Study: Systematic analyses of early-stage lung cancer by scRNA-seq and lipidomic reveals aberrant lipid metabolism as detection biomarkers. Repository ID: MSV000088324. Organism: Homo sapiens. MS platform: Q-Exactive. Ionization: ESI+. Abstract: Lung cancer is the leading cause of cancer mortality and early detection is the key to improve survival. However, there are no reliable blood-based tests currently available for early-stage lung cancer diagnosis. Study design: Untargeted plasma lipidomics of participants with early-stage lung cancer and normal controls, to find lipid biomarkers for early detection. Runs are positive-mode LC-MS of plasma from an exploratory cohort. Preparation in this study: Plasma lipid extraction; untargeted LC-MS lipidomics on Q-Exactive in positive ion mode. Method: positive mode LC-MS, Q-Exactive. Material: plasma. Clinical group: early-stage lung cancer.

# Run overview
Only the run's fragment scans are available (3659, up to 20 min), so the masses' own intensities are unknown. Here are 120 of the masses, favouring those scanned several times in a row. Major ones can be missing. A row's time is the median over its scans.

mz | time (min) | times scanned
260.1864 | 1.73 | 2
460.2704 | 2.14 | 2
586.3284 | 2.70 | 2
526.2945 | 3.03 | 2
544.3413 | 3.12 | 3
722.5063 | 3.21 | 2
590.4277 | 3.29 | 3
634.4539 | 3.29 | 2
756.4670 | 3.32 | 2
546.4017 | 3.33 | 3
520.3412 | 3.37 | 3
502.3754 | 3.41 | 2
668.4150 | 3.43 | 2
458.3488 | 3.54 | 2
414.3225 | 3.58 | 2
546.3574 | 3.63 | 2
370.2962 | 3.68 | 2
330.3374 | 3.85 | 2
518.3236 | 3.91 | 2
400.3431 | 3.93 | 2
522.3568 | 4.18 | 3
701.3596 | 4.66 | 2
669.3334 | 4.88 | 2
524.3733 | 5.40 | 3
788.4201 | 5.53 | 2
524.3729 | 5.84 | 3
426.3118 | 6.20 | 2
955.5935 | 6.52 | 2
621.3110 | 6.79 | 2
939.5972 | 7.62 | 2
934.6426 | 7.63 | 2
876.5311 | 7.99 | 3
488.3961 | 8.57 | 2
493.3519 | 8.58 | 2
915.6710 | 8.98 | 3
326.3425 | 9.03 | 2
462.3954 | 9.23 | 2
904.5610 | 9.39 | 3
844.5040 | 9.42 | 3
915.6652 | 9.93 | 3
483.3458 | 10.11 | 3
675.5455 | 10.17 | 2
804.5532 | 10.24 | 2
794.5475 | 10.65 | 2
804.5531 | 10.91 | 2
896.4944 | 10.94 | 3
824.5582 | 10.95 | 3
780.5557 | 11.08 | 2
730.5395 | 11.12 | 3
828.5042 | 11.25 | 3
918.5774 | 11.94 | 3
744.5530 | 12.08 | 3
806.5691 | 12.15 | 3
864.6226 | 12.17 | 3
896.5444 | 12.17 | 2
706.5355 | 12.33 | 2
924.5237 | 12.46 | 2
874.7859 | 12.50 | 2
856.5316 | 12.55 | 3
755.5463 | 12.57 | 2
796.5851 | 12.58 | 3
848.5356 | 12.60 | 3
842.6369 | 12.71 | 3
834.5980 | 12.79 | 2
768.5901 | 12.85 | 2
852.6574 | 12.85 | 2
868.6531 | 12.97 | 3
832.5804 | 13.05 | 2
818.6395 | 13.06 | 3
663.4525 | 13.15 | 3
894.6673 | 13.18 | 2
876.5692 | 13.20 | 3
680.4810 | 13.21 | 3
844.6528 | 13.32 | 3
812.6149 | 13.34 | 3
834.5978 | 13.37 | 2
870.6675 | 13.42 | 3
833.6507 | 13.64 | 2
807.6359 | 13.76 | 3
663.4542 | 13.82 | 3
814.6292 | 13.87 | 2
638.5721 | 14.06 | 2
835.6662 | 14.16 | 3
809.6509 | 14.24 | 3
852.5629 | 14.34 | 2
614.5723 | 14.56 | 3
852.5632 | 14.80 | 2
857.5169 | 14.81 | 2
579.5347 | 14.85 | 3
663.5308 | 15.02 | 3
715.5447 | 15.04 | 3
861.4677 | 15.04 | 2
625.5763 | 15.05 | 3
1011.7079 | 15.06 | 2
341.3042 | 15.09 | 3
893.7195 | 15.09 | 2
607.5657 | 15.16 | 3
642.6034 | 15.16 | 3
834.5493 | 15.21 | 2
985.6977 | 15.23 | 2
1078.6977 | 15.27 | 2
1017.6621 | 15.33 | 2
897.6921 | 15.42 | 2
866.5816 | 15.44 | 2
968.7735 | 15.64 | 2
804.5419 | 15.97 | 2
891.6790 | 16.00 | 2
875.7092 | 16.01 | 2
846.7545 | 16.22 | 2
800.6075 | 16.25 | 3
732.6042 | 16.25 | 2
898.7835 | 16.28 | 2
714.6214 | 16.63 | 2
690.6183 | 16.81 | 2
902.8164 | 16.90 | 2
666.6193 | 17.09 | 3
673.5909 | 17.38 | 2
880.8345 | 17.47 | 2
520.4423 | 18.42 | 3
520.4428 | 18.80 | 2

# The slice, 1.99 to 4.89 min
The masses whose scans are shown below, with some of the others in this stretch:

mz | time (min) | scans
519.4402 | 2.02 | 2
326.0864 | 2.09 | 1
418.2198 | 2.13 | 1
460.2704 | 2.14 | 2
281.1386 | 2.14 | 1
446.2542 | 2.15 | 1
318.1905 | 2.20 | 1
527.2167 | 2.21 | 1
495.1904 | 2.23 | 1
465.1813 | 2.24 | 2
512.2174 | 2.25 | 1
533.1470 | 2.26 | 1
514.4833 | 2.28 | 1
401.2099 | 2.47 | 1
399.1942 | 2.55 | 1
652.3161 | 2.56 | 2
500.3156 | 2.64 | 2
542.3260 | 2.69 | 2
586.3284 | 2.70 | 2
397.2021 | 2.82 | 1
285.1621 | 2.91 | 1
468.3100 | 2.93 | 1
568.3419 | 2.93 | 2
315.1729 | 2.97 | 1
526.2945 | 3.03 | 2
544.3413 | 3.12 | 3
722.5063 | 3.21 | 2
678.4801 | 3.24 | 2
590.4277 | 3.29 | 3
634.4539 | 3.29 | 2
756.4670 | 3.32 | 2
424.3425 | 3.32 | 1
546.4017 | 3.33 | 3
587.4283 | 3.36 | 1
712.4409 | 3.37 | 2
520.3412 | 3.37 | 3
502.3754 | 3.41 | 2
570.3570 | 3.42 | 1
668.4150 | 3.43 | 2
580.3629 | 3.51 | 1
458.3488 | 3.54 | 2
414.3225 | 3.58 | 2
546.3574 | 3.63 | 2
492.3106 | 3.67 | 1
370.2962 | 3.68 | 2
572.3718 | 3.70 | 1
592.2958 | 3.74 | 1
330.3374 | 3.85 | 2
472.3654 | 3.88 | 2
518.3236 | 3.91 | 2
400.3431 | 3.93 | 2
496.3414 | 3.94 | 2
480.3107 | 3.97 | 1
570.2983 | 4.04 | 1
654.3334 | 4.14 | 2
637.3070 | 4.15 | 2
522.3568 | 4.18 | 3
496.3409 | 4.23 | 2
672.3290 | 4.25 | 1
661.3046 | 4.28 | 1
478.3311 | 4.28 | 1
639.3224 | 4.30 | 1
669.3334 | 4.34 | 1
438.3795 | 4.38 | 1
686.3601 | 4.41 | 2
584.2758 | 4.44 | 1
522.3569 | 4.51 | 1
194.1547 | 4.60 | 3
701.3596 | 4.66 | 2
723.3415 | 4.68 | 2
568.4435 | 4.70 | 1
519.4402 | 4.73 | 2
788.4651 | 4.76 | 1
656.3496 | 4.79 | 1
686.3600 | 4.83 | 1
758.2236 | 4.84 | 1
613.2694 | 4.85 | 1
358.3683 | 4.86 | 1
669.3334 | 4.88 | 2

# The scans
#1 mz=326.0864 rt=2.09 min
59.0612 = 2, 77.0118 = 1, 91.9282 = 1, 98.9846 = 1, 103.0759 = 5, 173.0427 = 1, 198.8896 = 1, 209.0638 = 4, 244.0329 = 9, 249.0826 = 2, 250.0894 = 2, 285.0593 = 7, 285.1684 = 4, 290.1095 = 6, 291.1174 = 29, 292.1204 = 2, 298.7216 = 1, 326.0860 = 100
Best structure, with high confidence: Midazolam, Cc1ncc2n1-c1ccc(Cl)cc1C(c1ccccc1F)=NC2 (C18H13ClFN3, [M+H]+).
Assigned peaks: 326.0860: C18H14ClFN3+ (precursor); 291.1174: C18H14FN3+•; 290.1095: C18H13FN3+ (HCl lost); 285.0593: C16H11ClFN2+ (C2H3N lost); 249.0826: C16H10FN2+ (C2H4ClN lost); 244.0329: C14H8ClFN+ (C4H6N2 lost); 209.0638: C14H8FN+•; 59.0612: C2H7N2+
Structure candidates for C18H13ClFN3 [M+H]+, most likely first: Midazolam, Cc1ncc2n1-c1ccc(Cl)cc1C(c1ccccc1F)=NC2 (0.95); something else (0.05)

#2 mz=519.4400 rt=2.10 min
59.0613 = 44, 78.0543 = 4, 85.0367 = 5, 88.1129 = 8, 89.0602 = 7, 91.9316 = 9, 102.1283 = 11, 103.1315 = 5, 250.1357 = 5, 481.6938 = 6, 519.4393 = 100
Tentative composition C31H60NaO4+. Another ion of the same compound would help confirm this.

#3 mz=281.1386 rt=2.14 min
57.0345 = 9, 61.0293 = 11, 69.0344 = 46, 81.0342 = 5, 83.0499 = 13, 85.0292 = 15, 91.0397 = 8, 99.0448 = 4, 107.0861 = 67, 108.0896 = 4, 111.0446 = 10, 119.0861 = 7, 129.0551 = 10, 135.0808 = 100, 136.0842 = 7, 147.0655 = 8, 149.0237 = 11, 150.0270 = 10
Composition C15H21O5+; not identified further.
Assigned peaks: 149.0237: C8H5O3+ (C7H16O2 lost); 147.0655: C6H11O4+ (C9H10O lost); 135.0808: C9H11O+ (C6H10O4 lost); 129.0551: C6H9O3+ (C9H12O2 lost); 119.0861: C9H11+ (C6H10O5 lost); 111.0446: C6H7O2+ (C9H14O3 lost); 107.0861: C8H11+ (C7H10O5 lost); 91.0397: C3H7O3+ (C12H14O2 lost); 85.0292: C4H5O2+ (C11H16O3 lost); 83.0499: C5H7O+ (C10H14O4 lost); 81.0342: C5H5O+; 69.0344: C4H5O+; 61.0293: C2H5O2+; 57.0345: C3H5O+
Structure candidates for C15H22O6 [M+H-H2O]+, most likely first: Cc1ccc(C2OC(CO)C(O)C(C(O)CO)O2)cc1C (0.27); Cc1ccc(C2OCC(O)C(C(O)C(O)CO)O2)cc1C (0.09); Cc1ccc(C2OCC(O)C(C(O)C(O)CO)O2)c(C)c1 (0.07); something else (0.57)

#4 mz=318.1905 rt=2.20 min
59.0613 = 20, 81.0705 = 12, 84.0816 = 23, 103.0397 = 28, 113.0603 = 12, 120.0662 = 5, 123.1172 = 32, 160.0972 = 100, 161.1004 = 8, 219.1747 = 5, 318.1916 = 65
Tentative composition C15H28NO6+. A better scan would help confirm this.
Assigned peaks: 318.1916: C15H28NO6+ (precursor); 160.0972: C7H14NO3+ (C8H14O3 lost); 123.1172: C9H15+ (C6H13NO6 lost); 113.0603: C6H9O2+; 103.0397: C4H7O3+; 81.0705: C6H9+

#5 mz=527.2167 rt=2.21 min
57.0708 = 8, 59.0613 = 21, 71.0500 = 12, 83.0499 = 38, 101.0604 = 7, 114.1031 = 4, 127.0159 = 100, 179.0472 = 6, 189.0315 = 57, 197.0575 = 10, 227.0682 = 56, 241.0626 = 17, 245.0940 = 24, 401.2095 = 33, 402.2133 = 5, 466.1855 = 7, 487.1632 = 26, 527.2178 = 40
C22H41O10P2+; most likely C22H40O10P2 as [M+H]+. No structure assigned.
Assigned peaks: 527.2178: C22H41O10P2+ (precursor); 401.2095: C20H34O6P+ (C2H7O4P lost); 245.0940: C11H18O4P+; 241.0626: C11H14O4P+; 227.0682: C7H16O6P+; 197.0575: C6H14O5P+; 189.0315: C7H10O4P+; 179.0472: C6H12O4P+; 127.0159: C2H8O4P+; 101.0604: C5H9O2+; 83.0499: C5H7O+; 71.0500: C4H7O+; 57.0708: C4H9+
Structure candidates for C22H40O10P2 [M+H]+, most likely first: COP(=O)(OC)OCC(CO)(CO)COP(=O)(OC)Oc1ccc(C(C)(C)C)cc1C(C)(C)C (in silico) (0.13); COP(=O)(OC)OCC(CO)(CO)COP(=O)(OC)Oc1c(C(C)(C)C)cccc1C(C)(C)C (in silico) (0.04); something else (0.83)

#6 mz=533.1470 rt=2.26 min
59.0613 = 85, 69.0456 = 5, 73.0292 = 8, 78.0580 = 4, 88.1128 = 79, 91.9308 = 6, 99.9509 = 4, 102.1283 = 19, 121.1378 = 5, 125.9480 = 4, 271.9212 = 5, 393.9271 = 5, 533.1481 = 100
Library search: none. No confident formula. Low-mass fragments fit 102.1283 C6H16N+, 88.1128 C5H14N+, 73.0292 C3H5O2+, 69.0456 C3H5N2+, 59.0613 C2H7N2+.

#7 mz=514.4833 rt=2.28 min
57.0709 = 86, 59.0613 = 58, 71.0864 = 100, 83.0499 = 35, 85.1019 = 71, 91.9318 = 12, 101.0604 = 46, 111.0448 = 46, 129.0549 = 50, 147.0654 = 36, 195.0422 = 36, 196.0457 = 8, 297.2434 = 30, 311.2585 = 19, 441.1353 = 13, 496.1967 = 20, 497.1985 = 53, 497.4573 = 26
C31H64NO4+; most likely C31H60O4 as [M+NH4]+. No structure assigned. Class: Fatty Acyls.
Assigned peaks: 497.4573: C31H61O4+ (NH3 lost); 147.0654: C6H11O4+; 129.0549: C6H9O3+; 111.0448: C6H7O2+; 101.0604: C5H9O2+; 85.1019: C6H13+; 83.0499: C5H7O+; 71.0864: C5H11+; 57.0709: C4H9+
Structure candidates for C31H60O4 [M+NH4]+, most likely first: 1-O-dodecyl 6-O-tridecyl hexanedioate, CCCCCCCCCCCCCOC(=O)CCCCC(=O)OCCCCCCCCCCCC (0.11); CC(C)CCCCCCCCCCOC(=O)CCCCC(=O)OCCCCCCCCCC(C)C (in silico) (0.04); something else (0.85)

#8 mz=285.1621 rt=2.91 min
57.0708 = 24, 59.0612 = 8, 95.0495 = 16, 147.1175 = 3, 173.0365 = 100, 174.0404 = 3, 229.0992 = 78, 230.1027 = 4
C15H26O3P+; most likely C15H25O3P as [M+H]+. No structure assigned. Class: Benzene and substituted derivatives.
Assigned peaks: 229.0992: C11H18O3P+ (C4H8 lost); 173.0365: C7H10O3P+ (C8H16 lost); 57.0708: C4H9+
Structure candidates for C15H25O3P [M+H]+, most likely first: (2,4-ditert-butylphenoxy)-methylphosphinic acid, CC(C)(C)c1ccc(OP(C)(=O)O)c(C(C)(C)C)c1 (0.32); (2,4-ditert-butylphenyl) methyl hydrogen phosphite, COP(O)Oc1ccc(C(C)(C)C)cc1C(C)(C)C (0.18); something else (0.50)

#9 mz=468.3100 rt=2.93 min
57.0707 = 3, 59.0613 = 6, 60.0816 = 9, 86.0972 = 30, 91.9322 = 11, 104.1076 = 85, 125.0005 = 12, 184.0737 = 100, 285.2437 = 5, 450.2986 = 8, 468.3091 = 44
Fragments are those of a lysophosphatidylcholine. Mass fits LPC 14:0, C22H46NO7P, as [M+H]+.
Assigned peaks: 468.3091: C22H47NO7P+ (precursor); 450.2986: C22H45NO6P+ (H2O lost); 285.2437: C17H33O3+ (C5H14NO4P lost); 184.0737: C5H15NO4P+; 125.0005: C2H6O4P+; 104.1076: C5H14NO+; 86.0972: C5H12N+; 60.0816: C3H10N+

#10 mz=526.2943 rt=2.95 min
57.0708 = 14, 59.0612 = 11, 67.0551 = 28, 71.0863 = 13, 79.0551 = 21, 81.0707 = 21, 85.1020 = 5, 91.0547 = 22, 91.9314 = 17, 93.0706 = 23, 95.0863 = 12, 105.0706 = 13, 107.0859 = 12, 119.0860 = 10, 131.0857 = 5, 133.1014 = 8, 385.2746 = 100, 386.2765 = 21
Fragments are those of a lysophosphatidylethanolamine. Mass fits LPE 22:6, C27H44NO7P, as [M+H]+.
Assigned peaks: 133.1014: C10H13+; 131.0857: C10H11+; 119.0860: C9H11+; 107.0859: C8H11+; 105.0706: C8H9+; 95.0863: C7H11+; 93.0706: C7H9+; 91.0547: C7H7+; 85.1020: C6H13+; 81.0707: C6H9+; 79.0551: C6H7+; 71.0863: C5H11+; 67.0551: C5H7+; 57.0708: C4H9+

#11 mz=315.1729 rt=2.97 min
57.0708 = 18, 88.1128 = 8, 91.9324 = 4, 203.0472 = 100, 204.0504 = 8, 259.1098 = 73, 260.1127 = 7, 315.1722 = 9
C16H28O4P+; most likely C16H27O4P as [M+H]+. No structure assigned. Class: Organic phosphoric acids and derivatives.
Assigned peaks: 315.1722: C16H28O4P+ (precursor); 259.1098: C12H20O4P+ (C4H8 lost); 203.0472: C8H12O4P+ (C8H16 lost); 57.0708: C4H9+
Structure candidates for C16H27O4P [M+H]+, most likely first: COP(=O)(OC)Oc1ccc(C(C)(C)C)cc1C(C)(C)C (in silico) (0.19); something else (0.81)

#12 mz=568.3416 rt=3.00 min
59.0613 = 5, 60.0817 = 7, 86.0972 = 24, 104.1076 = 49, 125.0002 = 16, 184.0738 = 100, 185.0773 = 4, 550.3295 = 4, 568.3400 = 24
[M+H]+ of LPC 22:6, C30H50NO7P (rule-based lipid annotation).
Assigned peaks: 568.3400: C30H51NO7P+ (precursor); 184.0738: C5H15NO4P+; 125.0002: C2H6O4P+; 104.1076: C5H14NO+; 86.0972: C5H12N+; 60.0817: C3H10N+

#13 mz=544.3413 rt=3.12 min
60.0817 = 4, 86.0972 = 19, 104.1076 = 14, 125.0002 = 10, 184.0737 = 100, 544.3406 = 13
Level 3: LPC 20:4 | C28H50NO7P | [M+H]+. Double-bond position and branching are not determined.
Assigned peaks: 544.3406: C28H51NO7P+ (precursor); 184.0737: C5H15NO4P+; 125.0002: C2H6O4P+; 104.1076: C5H14NO+; 86.0972: C5H12N+

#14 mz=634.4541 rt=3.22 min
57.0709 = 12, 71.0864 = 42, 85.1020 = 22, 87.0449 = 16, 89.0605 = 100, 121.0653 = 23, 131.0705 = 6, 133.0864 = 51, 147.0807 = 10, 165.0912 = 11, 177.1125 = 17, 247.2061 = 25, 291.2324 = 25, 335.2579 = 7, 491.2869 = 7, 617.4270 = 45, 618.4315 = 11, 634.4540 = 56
[M+NH4]+ of Nonoxynol-9 (C33H60O10); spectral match. C(CO)OCCOCCOCCOCCOCCOCCOCCOCCOc1ccc(CCCCCCCCC)cc1.
Assigned peaks: 634.4540: C33H64NO10+ (precursor); 617.4270: C33H61O10+ (NH3 lost); 491.2869: C24H43O10+ from *c1ccc(OCCOCCOCCOCCOCCOCCOCCOCCOCCO)cc1; 335.2579: C21H35O3+ from *CCOCCOCCOc1ccc(CCCCCCCCC)cc1; 291.2324: C19H31O2+ from *CCOCCOc1ccc(CCCCCCCCC)cc1; 247.2061: C17H27O+ from *CCOc1ccc(CCCCCCCCC)cc1; 177.1125: C8H17O4+ from *CCOCCOCCOCCO; 165.0912: C10H13O2+; 147.0807: C10H11O+; 133.0864: C6H13O3+ from *CCOCCOCCO; 131.0705: C6H11O3+; 121.0653: C8H9O+; 89.0605: C4H9O2+ from *CCOCCO; 87.0449: C4H7O2+; 85.1020: C6H13+ from *CCCCCC; 71.0864: C5H11+ from *CCCCC; 57.0709: C4H9+ from *CCCC

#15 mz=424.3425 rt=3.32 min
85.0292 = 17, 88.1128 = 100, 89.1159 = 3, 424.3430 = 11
Composition C25H46NO4+; not identified further. Class: Fatty Acyls.
Assigned peaks: 424.3430: C25H46NO4+ (precursor); 88.1128: C5H14N+; 85.0292: C4H5O2+

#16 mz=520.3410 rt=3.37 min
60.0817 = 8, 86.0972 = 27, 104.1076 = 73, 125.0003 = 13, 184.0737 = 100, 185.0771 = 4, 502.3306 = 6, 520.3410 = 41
LPC 18:2, C26H50NO7P, [M+H]+; lysophosphatidylcholine by its class-specific fragments.
Assigned peaks: 520.3410: C26H51NO7P+ (precursor); 502.3306: C26H49NO6P+ (H2O lost); 184.0737: C5H15NO4P+; 125.0003: C2H6O4P+; 104.1076: C5H14NO+; 86.0972: C5H12N+; 60.0817: C3H10N+

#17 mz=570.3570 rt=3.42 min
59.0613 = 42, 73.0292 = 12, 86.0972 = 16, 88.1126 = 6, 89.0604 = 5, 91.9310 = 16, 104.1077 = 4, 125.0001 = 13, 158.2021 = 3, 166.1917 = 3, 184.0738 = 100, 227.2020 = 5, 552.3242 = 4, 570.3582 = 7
lysophosphatidylcholine; LPC 22:5; C30H52NO7P; [M+H]+.
Assigned peaks: 570.3582: C30H53NO7P+ (precursor); 227.2020: C14H27O2+; 184.0738: C5H15NO4P+; 125.0001: C2H6O4P+; 104.1077: C5H14NO+; 88.1126: C5H14N+; 86.0972: C5H12N+; 73.0292: C3H5O2+

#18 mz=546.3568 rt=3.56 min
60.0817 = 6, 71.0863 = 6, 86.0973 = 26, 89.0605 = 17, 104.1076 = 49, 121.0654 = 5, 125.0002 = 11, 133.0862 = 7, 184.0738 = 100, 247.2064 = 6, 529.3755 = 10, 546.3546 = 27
Fragments are those of a lysophosphatidylcholine. Mass fits LPC 20:3, C28H52NO7P, as [M+H]+.
Assigned peaks: 546.3546: C28H53NO7P+ (precursor); 247.2064: C17H27O+; 184.0738: C5H15NO4P+; 125.0002: C2H6O4P+; 121.0654: C8H9O+; 104.1076: C5H14NO+; 86.0973: C5H12N+; 71.0863: C5H11+; 60.0817: C3H10N+

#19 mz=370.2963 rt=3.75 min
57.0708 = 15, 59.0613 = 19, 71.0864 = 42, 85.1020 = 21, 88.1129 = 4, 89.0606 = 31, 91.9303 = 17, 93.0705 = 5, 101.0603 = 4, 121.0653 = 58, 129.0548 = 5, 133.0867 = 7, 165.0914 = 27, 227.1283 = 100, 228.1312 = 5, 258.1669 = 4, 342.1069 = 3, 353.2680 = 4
C21H40NO4+; most likely C21H36O4 as [M+NH4]+. No structure assigned.
Assigned peaks: 227.1283: C12H19O4+ (C9H21N lost); 165.0914: C10H13O2+; 129.0548: C6H9O3+; 121.0653: C8H9O+; 101.0603: C5H9O2+; 93.0705: C7H9+; 85.1020: C6H13+; 71.0864: C5H11+; 57.0708: C4H9+
Structure candidates for C21H36O4 [M+NH4]+, most likely first: CCCCCCC(C)(C)c1ccc(OCCOCCOCCO)cc1 (0.23); CCCCCC(C)(CC)c1ccc(OCCOCCOCCO)cc1 (0.04); something else (0.73)

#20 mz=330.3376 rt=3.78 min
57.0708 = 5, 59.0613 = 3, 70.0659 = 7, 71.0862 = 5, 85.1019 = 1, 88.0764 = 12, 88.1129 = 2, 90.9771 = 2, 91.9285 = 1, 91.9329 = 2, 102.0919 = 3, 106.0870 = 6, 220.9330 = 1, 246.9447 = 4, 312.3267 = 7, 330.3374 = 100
Composition C20H44NO2+; not identified further.
Assigned peaks: 330.3374: C20H44NO2+ (precursor); 312.3267: C20H42NO+ (H2O lost); 85.1019: C6H13+; 71.0862: C5H11+; 57.0708: C4H9+

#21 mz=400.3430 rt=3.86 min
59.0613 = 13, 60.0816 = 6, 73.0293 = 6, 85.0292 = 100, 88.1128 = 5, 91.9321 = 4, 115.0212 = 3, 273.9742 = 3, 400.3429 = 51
Composition C23H46NO4+; not identified further. Class: Fatty Acyls.
Assigned peaks: 400.3429: C23H46NO4+ (precursor); 88.1128: C5H14N+; 85.0292: C4H5O2+; 73.0293: C3H5O2+; 60.0816: C3H10N+

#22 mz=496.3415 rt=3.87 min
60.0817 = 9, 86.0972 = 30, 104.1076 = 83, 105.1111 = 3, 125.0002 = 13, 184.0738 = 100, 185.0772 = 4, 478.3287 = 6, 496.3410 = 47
[M+H]+ of LPC 16:0, C24H50NO7P (rule-based lipid annotation). Branching and the place of the chain on the backbone are not determined.
Assigned peaks: 496.3410: C24H51NO7P+ (precursor); 478.3287: C24H49NO6P+ (H2O lost); 184.0738: C5H15NO4P+; 125.0002: C2H6O4P+; 104.1076: C5H14NO+; 86.0972: C5H12N+; 60.0817: C3H10N+

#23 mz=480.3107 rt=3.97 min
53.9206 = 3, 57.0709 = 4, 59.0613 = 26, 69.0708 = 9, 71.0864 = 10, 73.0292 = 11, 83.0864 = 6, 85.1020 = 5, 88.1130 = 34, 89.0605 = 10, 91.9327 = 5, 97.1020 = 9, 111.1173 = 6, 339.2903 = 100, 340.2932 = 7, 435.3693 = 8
Level 3: LPE 18:1 | C23H46NO7P | [M+H]+.
Assigned peaks: 339.2903: C21H39O3+ (C2H8NO4P lost); 111.1173: C8H15+; 97.1020: C7H13+; 89.0605: C4H9O2+; 88.1130: C5H14N+; 85.1020: C6H13+; 83.0864: C6H11+; 73.0292: C3H5O2+; 71.0864: C5H11+; 69.0708: C5H9+

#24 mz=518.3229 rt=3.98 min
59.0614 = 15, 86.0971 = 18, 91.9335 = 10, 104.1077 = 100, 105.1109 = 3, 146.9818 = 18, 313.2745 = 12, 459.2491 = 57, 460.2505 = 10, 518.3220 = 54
Comes out with scan 22, and together they fit one molecule, C24H50NO7P, as [M+H]+ there and [M+Na]+ here. C24H50NO7P, seen as [M+Na]+: LPC 16:0. Branching and the place of the chain on the backbone are not determined. Class: lysophosphatidylcholine.
Assigned peaks: 518.3220: C24H50NNaO7P+ (precursor); 459.2491: C21H41NaO7P+ (C3H9N lost); 313.2745: C19H37O3+; 146.9818: C2H5NaO4P+; 104.1077: C5H14NO+; 86.0971: C5H12N+

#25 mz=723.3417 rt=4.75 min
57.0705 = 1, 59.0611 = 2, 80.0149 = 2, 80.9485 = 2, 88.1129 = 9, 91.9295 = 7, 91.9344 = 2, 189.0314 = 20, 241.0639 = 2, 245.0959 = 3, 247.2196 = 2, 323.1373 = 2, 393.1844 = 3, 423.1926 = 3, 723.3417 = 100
Tentative composition C35H58NaO10P2+. A better scan would help confirm this.
Assigned peaks: 723.3417: C35H58NaO10P2+ (precursor); 57.0705: C4H9+
Structure candidates for C35H58O10P2 [M+Na]+, most likely first: COP(=O)(OC)OCC(CO)(CO)COP(=O)(Oc1ccc(C(C)(C)C)cc1C(C)(C)C)Oc1ccc(C(C)(C)C)cc1C(C)(C)C (in silico) (0.12); something else (0.88)

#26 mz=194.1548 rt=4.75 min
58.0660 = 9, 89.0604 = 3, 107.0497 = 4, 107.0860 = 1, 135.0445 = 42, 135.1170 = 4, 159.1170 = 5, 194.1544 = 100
C12H20NO+; most likely C12H19NO as [M+H]+. No structure assigned.

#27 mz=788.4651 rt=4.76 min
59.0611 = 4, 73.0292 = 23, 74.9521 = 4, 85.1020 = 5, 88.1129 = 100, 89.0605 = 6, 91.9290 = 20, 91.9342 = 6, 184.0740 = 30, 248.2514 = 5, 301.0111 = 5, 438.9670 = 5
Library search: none. No confident formula. Low-mass fragments fit 89.0605 C4H9O2+, 88.1129 C5H14N+, 85.1020 C6H13+, 73.0292 C3H5O2+.

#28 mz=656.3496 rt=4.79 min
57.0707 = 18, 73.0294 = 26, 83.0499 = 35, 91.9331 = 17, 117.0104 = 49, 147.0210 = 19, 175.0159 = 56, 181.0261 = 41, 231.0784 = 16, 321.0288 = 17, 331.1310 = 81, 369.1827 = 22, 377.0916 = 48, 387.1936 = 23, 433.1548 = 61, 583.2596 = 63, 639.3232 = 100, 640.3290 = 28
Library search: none. No confident formula. Neutral losses: NH3 to 639.3232. Low-mass fragments fit 73.0294 C3H5O2+, 57.0707 C4H9+.

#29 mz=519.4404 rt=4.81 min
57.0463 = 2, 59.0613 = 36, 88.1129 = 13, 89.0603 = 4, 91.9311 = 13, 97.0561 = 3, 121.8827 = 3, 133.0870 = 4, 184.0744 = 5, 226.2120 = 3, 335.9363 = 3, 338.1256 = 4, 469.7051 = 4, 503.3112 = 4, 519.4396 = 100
Tentative composition C31H60NaO4+. Another ion of the same compound would help confirm this.

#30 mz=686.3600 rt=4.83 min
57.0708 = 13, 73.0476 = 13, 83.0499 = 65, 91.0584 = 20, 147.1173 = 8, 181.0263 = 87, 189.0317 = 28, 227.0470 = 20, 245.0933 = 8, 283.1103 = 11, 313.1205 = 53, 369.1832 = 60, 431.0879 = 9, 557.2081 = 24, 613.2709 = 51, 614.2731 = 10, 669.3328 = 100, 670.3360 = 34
Tentative composition C34H58NO9P2+.
Assigned peaks: 669.3328: C34H55O9P2+ (NH3 lost); 613.2709: C30H47O9P2+ (C4H11N lost); 557.2081: C26H39O9P2+ (C8H19N lost); 369.1832: C19H30O5P+; 313.1205: C15H22O5P+; 283.1103: C14H20O4P+; 245.0933: C11H18O4P+; 227.0470: C10H12O4P+; 189.0317: C7H10O4P+; 181.0263: C5H10O5P+; 147.1173: C11H15+; 83.0499: C5H7O+; 57.0708: C4H9+

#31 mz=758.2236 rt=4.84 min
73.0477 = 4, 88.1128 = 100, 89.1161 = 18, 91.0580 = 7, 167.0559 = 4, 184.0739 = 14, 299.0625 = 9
Reads as siloxane background ion. A better scan would help confirm this.

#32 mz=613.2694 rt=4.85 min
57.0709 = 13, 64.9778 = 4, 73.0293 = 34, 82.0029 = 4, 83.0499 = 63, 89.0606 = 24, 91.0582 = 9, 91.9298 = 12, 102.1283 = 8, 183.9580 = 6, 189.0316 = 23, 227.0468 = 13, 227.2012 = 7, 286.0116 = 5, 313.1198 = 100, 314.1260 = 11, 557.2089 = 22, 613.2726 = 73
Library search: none. No confident formula. Neutral losses: C4H8 to 557.2089. Low-mass fragments fit 102.1283 C6H16N+, 89.0606 C4H9O2+, 73.0293 C3H5O2+, 57.0709 C4H9+. Possible markers: 89.0606 (polyethylene glycol unit).

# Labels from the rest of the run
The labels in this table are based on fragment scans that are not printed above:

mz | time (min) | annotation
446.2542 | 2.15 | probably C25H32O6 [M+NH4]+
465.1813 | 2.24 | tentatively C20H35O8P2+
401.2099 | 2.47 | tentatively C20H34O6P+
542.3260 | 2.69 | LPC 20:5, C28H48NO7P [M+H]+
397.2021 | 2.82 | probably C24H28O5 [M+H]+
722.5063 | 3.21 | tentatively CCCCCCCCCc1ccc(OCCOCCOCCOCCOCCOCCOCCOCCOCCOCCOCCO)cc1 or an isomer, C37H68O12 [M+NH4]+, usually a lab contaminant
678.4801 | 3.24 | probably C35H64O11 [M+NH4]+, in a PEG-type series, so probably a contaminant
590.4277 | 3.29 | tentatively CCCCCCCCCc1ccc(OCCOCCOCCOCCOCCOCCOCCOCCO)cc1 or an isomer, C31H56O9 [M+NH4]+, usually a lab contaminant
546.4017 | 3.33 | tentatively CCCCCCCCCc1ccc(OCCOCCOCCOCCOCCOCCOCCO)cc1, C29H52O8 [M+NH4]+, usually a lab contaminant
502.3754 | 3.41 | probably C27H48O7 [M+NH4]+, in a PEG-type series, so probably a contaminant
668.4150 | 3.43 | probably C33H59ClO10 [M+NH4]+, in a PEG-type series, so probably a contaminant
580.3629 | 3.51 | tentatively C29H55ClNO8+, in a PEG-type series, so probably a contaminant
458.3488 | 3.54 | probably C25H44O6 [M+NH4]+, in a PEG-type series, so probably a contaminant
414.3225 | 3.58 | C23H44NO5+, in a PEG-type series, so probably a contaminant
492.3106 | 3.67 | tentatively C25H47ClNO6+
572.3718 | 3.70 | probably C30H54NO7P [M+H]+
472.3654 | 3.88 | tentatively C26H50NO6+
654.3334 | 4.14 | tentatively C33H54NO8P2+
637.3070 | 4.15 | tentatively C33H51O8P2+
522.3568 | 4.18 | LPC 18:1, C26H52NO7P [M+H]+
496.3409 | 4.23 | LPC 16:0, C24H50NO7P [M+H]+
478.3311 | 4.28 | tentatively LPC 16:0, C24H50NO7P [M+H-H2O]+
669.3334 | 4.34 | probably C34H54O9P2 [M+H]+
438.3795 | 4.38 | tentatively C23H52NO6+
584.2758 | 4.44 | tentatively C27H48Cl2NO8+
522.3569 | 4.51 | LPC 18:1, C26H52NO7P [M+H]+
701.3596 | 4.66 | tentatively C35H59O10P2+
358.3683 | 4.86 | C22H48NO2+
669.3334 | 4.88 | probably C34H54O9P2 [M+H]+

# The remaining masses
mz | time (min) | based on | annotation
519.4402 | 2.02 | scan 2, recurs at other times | tentatively C31H60NaO4+ (perhaps background, or a peak's tail)
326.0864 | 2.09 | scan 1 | Midazolam, C18H13ClFN3 [M+H]+
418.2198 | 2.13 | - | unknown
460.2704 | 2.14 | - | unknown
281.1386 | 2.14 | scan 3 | C15H21O5+
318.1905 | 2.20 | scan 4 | tentatively C15H28NO6+
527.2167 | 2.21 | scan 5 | probably C22H40O10P2 [M+H]+
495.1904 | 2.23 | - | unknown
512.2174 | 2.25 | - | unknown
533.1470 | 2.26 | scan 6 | unknown
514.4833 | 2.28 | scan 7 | probably C31H60O4 [M+NH4]+
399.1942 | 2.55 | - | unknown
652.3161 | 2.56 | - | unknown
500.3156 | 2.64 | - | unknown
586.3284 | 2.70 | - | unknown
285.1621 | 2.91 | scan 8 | probably C15H25O3P [M+H]+
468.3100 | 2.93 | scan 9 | LPC 14:0, C22H46NO7P [M+H]+
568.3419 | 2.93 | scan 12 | LPC 22:6, C30H50NO7P [M+H]+
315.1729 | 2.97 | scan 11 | probably C16H27O4P [M+H]+
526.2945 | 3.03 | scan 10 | LPE 22:6, C27H44NO7P [M+H]+
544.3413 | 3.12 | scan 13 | LPC 20:4, C28H50NO7P [M+H]+
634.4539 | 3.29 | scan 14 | putatively Nonoxynol-9, C33H60O10 [M+NH4]+, usually a lab contaminant
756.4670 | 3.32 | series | probably a PEG-type polymer or detergent, one of a series 44.026 Da apart in neutral mass
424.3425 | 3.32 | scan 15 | C25H46NO4+
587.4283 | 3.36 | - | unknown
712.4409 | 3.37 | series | probably a PEG-type polymer or detergent, one of a series 44.026 Da apart in neutral mass
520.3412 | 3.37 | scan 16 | LPC 18:2, C26H50NO7P [M+H]+
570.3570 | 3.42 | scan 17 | LPC 22:5, C30H52NO7P [M+H]+
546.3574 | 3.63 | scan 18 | LPC 20:3, C28H52NO7P [M+H]+
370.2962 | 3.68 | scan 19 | probably C21H36O4 [M+NH4]+, in a PEG-type series, so probably a contaminant
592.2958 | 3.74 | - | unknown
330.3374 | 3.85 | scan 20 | C20H44NO2+
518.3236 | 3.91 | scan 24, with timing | probably [M+Na]+ of the molecule that gives 496.3414 (LPC 16:0)
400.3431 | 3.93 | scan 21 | C23H46NO4+
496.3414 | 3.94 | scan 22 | LPC 16:0, C24H50NO7P [M+H]+
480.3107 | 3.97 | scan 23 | LPE 18:1, C23H46NO7P [M+H]+
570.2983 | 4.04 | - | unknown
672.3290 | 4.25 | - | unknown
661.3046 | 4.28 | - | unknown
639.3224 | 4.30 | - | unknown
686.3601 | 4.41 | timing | probably [M+NH4]+ of the molecule that gives 669.3334 (C34H54O9P2)
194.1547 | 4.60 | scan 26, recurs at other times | probably C12H19NO [M+H]+ (perhaps background, or a peak's tail)
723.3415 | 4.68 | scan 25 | tentatively C35H58NaO10P2+
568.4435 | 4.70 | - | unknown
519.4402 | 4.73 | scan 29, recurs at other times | tentatively C31H60NaO4+ (perhaps background, or a peak's tail)
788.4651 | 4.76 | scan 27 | unknown
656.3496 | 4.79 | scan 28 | unknown
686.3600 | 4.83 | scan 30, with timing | probably [M+NH4]+ of the molecule that gives 669.3334 (C34H54O9P2)
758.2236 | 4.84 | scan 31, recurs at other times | probably a siloxane background ion (perhaps background, or a peak's tail)
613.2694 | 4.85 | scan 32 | unknown

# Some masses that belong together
- At 3.94 min, 2 masses probably come from one molecule, LPC 16:0 (C24H50NO7P): 496.3414 [M+H]+ and 518.3236 [M+Na]+.
- At 4.34 min, 2 masses probably come from one molecule, C34H54O9P2: 669.3334 [M+H]+ and 686.3601 [M+NH4]+.
- At 4.88 min, 2 masses probably come from one molecule, C34H54O9P2: 669.3334 [M+H]+ and 686.3600 [M+NH4]+.